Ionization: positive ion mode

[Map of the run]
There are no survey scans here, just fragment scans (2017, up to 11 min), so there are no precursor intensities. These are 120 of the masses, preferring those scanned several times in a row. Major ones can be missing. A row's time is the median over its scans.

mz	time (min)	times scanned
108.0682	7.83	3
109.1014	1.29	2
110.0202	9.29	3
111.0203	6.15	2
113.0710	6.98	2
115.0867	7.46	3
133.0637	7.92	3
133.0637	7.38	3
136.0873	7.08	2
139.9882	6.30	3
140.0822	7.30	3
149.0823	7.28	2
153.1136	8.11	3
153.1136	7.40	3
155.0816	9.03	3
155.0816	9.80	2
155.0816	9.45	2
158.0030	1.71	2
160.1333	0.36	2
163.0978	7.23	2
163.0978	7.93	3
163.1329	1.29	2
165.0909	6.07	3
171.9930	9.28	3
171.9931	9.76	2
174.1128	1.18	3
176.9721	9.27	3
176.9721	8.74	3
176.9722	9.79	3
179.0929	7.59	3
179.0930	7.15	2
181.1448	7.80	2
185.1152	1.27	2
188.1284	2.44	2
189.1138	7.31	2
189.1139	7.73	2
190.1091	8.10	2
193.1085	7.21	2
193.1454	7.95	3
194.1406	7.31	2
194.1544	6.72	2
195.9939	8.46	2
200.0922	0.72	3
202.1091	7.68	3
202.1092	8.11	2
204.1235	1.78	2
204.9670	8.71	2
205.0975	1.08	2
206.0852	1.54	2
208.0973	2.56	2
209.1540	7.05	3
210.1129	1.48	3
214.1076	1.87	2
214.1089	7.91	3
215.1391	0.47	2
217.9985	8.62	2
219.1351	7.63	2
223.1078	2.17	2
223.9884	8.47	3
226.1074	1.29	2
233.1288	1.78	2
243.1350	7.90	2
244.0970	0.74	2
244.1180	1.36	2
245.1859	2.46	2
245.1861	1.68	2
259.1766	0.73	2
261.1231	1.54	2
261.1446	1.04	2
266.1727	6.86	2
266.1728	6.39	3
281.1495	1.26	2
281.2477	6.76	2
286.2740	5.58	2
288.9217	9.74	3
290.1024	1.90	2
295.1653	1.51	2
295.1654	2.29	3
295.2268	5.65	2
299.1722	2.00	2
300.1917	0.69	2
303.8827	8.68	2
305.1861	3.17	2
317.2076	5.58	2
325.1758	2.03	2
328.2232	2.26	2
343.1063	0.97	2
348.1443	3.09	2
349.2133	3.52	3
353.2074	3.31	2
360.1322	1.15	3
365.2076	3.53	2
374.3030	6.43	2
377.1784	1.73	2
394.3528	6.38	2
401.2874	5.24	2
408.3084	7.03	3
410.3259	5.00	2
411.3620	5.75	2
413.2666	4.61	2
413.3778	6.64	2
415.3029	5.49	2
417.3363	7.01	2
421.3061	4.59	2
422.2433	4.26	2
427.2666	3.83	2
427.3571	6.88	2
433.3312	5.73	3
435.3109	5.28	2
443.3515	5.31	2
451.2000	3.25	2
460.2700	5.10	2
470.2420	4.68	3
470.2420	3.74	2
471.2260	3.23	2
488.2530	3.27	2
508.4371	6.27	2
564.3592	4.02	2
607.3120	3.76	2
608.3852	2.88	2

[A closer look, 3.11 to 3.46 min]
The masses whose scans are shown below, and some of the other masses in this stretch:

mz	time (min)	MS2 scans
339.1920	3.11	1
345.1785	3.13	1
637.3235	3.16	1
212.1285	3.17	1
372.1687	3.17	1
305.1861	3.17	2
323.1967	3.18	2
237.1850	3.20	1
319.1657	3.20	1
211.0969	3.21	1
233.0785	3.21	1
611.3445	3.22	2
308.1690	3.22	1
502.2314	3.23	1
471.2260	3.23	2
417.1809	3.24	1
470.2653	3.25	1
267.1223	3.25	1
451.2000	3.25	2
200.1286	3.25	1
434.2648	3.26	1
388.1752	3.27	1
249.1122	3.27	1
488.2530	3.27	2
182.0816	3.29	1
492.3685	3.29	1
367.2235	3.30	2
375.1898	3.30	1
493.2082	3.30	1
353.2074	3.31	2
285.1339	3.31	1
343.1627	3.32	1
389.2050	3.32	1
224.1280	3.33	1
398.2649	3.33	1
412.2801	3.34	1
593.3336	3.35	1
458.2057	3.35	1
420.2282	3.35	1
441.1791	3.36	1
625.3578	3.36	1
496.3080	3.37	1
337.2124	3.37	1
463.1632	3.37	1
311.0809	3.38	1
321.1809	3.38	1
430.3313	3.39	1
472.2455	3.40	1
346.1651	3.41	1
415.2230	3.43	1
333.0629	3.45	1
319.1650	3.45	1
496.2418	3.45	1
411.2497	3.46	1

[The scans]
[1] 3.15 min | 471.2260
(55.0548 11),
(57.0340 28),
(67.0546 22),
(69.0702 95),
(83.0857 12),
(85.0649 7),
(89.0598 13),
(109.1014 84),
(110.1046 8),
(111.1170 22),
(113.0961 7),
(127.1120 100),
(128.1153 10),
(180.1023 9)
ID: Best ion formula, uncertain: C20H39O10S+. Another ion of the same compound would help confirm this.

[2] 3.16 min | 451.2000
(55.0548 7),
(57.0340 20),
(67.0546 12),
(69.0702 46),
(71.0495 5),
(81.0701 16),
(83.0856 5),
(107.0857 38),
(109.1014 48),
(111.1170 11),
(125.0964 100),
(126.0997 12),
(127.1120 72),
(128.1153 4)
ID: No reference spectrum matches. Formula candidates: C20H35O9S+, score 0.21. Fragments with one fitting formula: 127.1120 C8H15O+, 125.0964 C8H13O+, 109.1014 C8H13+, 107.0857 C8H11+, 69.0702 C5H9+.

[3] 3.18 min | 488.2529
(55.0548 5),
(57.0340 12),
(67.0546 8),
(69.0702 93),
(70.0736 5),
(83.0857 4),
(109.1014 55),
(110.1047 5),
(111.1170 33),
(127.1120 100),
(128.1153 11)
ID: Best ion formula, uncertain: C20H42NO10S+. Another ion of the same compound would help confirm this.

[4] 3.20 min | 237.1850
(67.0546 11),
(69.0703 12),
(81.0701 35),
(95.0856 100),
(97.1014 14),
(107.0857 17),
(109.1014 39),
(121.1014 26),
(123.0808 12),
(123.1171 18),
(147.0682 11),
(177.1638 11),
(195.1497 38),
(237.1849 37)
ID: Fragments: 109.1014 C8H13+, 95.0856 C7H11+. Ion C15H25O2+, likely [M+H]+ of C15H24O2; structure open.

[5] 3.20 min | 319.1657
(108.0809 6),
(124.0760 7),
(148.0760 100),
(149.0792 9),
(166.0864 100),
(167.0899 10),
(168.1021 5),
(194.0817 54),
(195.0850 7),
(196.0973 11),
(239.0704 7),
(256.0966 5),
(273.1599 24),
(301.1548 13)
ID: Ion C17H23N2O4+, likely [M+H]+ of C17H22N2O4; structure open.

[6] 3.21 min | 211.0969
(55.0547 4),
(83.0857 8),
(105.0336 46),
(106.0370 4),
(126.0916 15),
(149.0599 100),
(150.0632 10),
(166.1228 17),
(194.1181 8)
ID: Likely 2-(2-Hydroxyethoxy)ethyl benzoate, O=C(OCCOCCO)c1ccccc1 (C11H14O4, [M+H]+). Likely class: Benzene and substituted derivatives.
Ranked candidates for C11H14O4 [M+H]+:
- 2-(2-Hydroxyethoxy)ethyl benzoate, O=C(OCCOCCO)c1ccccc1: 0.73
- something else: 0.27

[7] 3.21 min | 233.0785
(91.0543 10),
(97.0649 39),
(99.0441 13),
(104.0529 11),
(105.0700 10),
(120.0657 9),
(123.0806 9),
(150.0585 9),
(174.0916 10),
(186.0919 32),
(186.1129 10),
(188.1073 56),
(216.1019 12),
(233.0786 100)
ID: Comes out with scan 6, and the two masses fit one molecule, C11H14O4, as [M+H]+ there and [M+Na]+ here. That would make the ion C11H14NaO4+.

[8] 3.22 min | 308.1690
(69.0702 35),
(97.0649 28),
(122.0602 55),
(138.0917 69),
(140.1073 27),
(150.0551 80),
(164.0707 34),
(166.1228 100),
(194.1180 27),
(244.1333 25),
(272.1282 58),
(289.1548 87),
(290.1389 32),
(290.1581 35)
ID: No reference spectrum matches. No formula scored well. Fragments with one fitting formula: 166.1228 C10H16NO+, 138.0917 C8H12NO+, 122.0602 C7H8NO+, 97.0649 C6H9O+, 69.0702 C5H9+.

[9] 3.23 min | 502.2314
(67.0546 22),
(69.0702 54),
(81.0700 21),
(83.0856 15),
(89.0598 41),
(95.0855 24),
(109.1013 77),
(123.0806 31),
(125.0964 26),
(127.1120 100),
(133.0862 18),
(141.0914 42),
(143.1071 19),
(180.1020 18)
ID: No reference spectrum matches. Formula candidates: C20H40NO11S+, score 0.21. Fragments with one fitting formula: 141.0914 C8H13O2+, 127.1120 C8H15O+, 109.1013 C8H13+, 89.0598 C4H9O2+, 69.0702 C5H9+.

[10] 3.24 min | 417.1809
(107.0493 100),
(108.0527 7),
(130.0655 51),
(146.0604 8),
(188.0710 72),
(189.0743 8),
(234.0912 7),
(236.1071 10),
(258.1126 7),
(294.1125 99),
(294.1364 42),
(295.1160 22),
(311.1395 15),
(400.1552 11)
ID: Assigned ions: 294.1125 C18H16NO3+, 107.0493 C7H7O+. Ion C25H25N2O4+, likely [M+H]+ of C25H24N2O4; structure open.

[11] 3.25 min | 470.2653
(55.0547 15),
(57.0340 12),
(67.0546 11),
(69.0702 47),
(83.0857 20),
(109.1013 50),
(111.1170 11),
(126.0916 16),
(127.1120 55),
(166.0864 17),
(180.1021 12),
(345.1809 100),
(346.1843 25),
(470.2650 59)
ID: Best ion formula, uncertain: C26H36N3O5+. Possibly formed in the source.

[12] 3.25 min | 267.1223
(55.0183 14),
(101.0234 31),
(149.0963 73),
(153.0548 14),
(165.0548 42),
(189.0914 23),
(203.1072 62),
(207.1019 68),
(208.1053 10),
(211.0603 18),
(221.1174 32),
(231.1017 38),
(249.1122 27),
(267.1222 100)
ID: Best ion formula, uncertain: C14H19O5+.

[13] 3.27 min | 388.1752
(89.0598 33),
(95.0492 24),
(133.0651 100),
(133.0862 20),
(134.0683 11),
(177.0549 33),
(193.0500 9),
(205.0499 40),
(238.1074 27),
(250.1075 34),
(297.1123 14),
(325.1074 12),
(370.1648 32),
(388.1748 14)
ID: Best ion formula, uncertain: C21H26NO6+.

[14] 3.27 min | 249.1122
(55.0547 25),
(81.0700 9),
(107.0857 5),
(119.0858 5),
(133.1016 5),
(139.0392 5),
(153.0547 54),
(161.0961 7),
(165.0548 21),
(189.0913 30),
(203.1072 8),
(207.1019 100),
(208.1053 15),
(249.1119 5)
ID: Fragments: 207.1019 C12H15O3+, 153.0547 C8H9O3+. The ion is C14H17O4+.

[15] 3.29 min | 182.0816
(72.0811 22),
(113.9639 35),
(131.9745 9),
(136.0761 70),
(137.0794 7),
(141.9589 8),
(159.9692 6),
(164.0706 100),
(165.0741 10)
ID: Ion C9H12NO3+, likely [M+H]+ of C9H11NO3; structure open.

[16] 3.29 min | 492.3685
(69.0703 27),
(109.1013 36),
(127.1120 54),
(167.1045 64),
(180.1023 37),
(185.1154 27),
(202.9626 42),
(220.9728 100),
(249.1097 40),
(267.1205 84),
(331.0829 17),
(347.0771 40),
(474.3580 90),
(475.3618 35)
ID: Best ion formula, uncertain: C29H50NO5+.

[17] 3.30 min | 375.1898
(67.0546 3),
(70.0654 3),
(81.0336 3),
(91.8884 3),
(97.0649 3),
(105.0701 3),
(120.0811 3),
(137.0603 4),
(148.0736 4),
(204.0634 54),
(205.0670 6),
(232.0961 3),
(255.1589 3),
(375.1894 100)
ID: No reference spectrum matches. No formula scored well. Fragments with one fitting formula: 137.0603 C8H9O2+, 105.0701 C8H9+, 81.0336 C5H5O+, 70.0654 C4H8N+.

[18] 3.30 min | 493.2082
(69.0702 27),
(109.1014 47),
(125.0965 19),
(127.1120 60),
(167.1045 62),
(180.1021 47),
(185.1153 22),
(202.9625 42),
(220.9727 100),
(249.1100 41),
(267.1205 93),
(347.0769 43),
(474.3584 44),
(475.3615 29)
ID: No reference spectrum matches. No formula scored well. Fragments with one fitting formula: 127.1120 C8H15O+, 125.0965 C8H13O+, 109.1014 C8H13+, 69.0702 C5H9+.

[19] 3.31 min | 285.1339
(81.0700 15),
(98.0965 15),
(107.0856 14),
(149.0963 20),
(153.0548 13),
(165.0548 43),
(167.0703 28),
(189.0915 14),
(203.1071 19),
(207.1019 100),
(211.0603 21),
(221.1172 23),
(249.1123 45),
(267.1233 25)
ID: Fragments: 267.1233 C14H19O5+, 249.1123 C14H17O4+, 221.1172 C13H17O3+, 207.1019 C12H15O3+, 167.0703 C9H11O3+, 165.0548 C9H9O3+. Ion C14H21O6+, likely [M+H]+ of C14H20O6; structure open.
Ranked candidates for C14H20O6 [M+H]+:
- Cc1c(CCCC(C)O)oc(CCC(=O)O)c1C(=O)O: 0.21
- something else: 0.79

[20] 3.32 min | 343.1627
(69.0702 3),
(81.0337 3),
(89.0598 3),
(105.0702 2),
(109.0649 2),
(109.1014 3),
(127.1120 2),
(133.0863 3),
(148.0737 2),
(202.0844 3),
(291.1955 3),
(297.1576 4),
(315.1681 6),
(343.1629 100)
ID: Fragment formulas: 315.1681 C16H24N2NaO3+, 297.1576 C16H22N2NaO2+. Best ion formula, uncertain: C17H24N2NaO4+.
Ranked candidates for C17H24N2O4 [M+Na]+:
- COc1ccc(CCNC(=O)C(=O)N2CCCCC2)cc1OC: 0.15
- 3,5-bis(pentanoylamino)benzoic acid, CCCCC(=O)Nc1cc(NC(=O)CCCC)cc(C(=O)O)c1: 0.03
- COc1ccc(C(=O)NCC(=O)N2CCCC(C)C2)cc1OC: 0.03
- something else: 0.79

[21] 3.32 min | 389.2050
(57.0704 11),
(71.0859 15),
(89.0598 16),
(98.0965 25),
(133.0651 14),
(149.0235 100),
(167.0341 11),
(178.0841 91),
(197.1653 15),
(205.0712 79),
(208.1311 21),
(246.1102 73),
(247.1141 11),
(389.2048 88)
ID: Fragment formulas: 246.1102 C12H17NNaO3+, 208.1311 C10H19NNaO2+, 197.1653 C11H21N2O+, 178.0841 C8H13NNaO2+, 149.0235 C8H5O3+, 98.0965 C6H12N+. Best ion formula, uncertain: C19H30N2NaO5+.

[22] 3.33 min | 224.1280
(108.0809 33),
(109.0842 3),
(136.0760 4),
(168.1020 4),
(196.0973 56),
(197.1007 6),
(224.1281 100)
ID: Assigned ions: 196.0973 C10H14NO3+, 136.0760 C8H10NO+, 108.0809 C7H10N+. Best ion formula, uncertain: C12H18NO3+.

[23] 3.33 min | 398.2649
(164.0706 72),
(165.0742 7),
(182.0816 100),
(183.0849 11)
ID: Best ion formula, uncertain: C20H36N3O5+. Another ion of the same compound would help confirm this.

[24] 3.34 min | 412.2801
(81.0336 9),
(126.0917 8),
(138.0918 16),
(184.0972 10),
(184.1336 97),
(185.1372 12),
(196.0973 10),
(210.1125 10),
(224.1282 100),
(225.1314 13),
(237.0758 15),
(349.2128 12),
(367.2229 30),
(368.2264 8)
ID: Ion C21H38N3O5+, likely [M+NH4]+ of C21H34N2O5; structure open.

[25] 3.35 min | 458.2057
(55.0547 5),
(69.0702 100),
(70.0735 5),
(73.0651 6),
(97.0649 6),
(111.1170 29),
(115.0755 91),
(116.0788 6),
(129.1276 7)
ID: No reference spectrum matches. Formula candidates: C18H36NO10S+, score 0.23. Fragments with one fitting formula: 129.1276 C8H17O+, 115.0755 C6H11O2+, 111.1170 C8H15+, 73.0651 C4H9O+, 69.0702 C5H9+.

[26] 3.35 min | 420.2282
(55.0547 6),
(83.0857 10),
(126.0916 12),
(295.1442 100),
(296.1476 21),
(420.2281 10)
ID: Assigned product ions: 295.1442 C18H19N2O2+, 126.0916 C7H12NO+, 83.0857 C6H11+, 55.0547 C4H7+. Ion C25H30N3O3+, likely [M+H]+ of C25H29N3O3; structure open.

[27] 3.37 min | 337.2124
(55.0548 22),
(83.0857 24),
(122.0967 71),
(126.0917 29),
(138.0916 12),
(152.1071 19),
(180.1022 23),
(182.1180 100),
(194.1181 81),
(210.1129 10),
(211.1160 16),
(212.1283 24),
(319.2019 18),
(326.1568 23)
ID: Fragment formulas: 212.1283 C11H18NO3+, 194.1181 C11H16NO2+, 182.1180 C10H16NO2+, 126.0917 C7H12NO+, 122.0967 C8H12N+, 83.0857 C6H11+. Formula only (level 4): C18H28N2O4, [M+H]+.

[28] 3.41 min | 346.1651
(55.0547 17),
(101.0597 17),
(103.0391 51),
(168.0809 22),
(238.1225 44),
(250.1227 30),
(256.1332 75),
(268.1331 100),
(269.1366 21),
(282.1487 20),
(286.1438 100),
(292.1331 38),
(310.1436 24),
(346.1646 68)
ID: Ion C19H24NO5+, likely [M+H]+ of C19H23NO5; structure open.

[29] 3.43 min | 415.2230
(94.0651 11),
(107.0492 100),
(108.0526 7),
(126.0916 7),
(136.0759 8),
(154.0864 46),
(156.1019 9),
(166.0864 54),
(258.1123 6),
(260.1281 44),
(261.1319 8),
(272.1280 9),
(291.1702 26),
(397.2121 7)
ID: Ion C23H31N2O5+, likely [M+H]+ of C23H30N2O5; structure open.

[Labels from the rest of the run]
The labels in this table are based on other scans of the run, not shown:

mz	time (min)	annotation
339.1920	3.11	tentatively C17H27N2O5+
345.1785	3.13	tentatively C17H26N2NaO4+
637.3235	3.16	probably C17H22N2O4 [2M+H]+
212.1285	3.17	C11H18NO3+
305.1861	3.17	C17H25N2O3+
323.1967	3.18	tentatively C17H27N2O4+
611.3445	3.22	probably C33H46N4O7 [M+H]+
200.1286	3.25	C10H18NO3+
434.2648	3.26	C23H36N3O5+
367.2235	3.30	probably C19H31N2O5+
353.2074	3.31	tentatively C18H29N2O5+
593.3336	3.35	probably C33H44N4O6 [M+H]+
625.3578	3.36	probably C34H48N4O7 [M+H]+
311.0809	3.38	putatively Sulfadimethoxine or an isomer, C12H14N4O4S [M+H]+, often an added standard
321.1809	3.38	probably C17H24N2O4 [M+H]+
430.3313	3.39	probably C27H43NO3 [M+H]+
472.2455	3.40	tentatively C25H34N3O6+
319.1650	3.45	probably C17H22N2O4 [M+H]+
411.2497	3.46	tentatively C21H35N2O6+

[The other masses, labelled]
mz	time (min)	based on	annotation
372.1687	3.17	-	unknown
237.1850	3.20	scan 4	probably C15H24O2 [M+H]+
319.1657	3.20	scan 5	probably C17H22N2O4 [M+H]+
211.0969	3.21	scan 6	likely 2-(2-Hydroxyethoxy)ethyl benzoate, C11H14O4 [M+H]+, usually a lab contaminant
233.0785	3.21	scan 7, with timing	probably [M+Na]+ of the molecule that gives 211.0969 (likely 2-(2-Hydroxyethoxy)ethyl benzoate), usually a lab contaminant
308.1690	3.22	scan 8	unknown
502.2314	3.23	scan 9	unknown
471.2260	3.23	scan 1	tentatively C20H39O10S+
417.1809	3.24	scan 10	probably C25H24N2O4 [M+H]+
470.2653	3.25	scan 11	tentatively C26H36N3O5+
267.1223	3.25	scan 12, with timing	probably [M+H-H2O]+ of the molecule that gives 285.1339 (C14H20O6)
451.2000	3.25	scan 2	unknown
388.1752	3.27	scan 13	tentatively C21H26NO6+
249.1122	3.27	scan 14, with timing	probably [M+H-2H2O]+ of the molecule that gives 285.1339 (C14H20O6)
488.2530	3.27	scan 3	tentatively C20H42NO10S+
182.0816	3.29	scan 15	probably C9H11NO3 [M+H]+
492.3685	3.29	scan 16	tentatively C29H50NO5+
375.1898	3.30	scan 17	unknown
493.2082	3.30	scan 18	unknown
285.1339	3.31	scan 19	probably C14H20O6 [M+H]+
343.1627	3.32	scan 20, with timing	probably [M+Na]+ of the molecule that gives 321.1809 (C17H24N2O4)
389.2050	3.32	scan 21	tentatively C19H30N2NaO5+
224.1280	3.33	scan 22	tentatively C12H18NO3+
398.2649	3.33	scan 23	tentatively C20H36N3O5+
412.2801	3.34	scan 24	probably C21H34N2O5 [M+NH4]+
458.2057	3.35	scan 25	unknown
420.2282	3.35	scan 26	probably C25H29N3O3 [M+H]+
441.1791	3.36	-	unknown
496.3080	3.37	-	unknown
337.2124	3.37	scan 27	probably C18H28N2O4 [M+H]+
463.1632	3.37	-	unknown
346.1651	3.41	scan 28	probably C19H23NO5 [M+H]+
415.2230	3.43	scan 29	probably C23H30N2O5 [M+H]+
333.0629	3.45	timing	probably [M+Na]+ of the molecule that gives 311.0809 (putatively Sulfadimethoxine or an isomer), often an added standard
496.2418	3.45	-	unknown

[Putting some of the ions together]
- At 3.21 min, 2 masses probably come from one molecule, likely 2-(2-Hydroxyethoxy)ethyl benzoate (C11H14O4), usually a lab contaminant: 211.0969 [M+H]+ and 233.0785 [M+Na]+.
- At 3.31 min, 3 masses probably come from one molecule, C14H20O6: 285.1339 [M+H]+, 267.1223 [M+H-H2O]+ and 249.1122 [M+H-2H2O]+.
- At 3.38 min, 2 masses probably come from one molecule, putatively Sulfadimethoxine or an isomer (C12H14N4O4S), often an added standard: 311.0809 [M+H]+ and 333.0629 [M+Na]+.
- At 3.38 min, 2 masses probably come from one molecule, C17H24N2O4: 321.1809 [M+H]+ and 343.1627 [M+Na]+.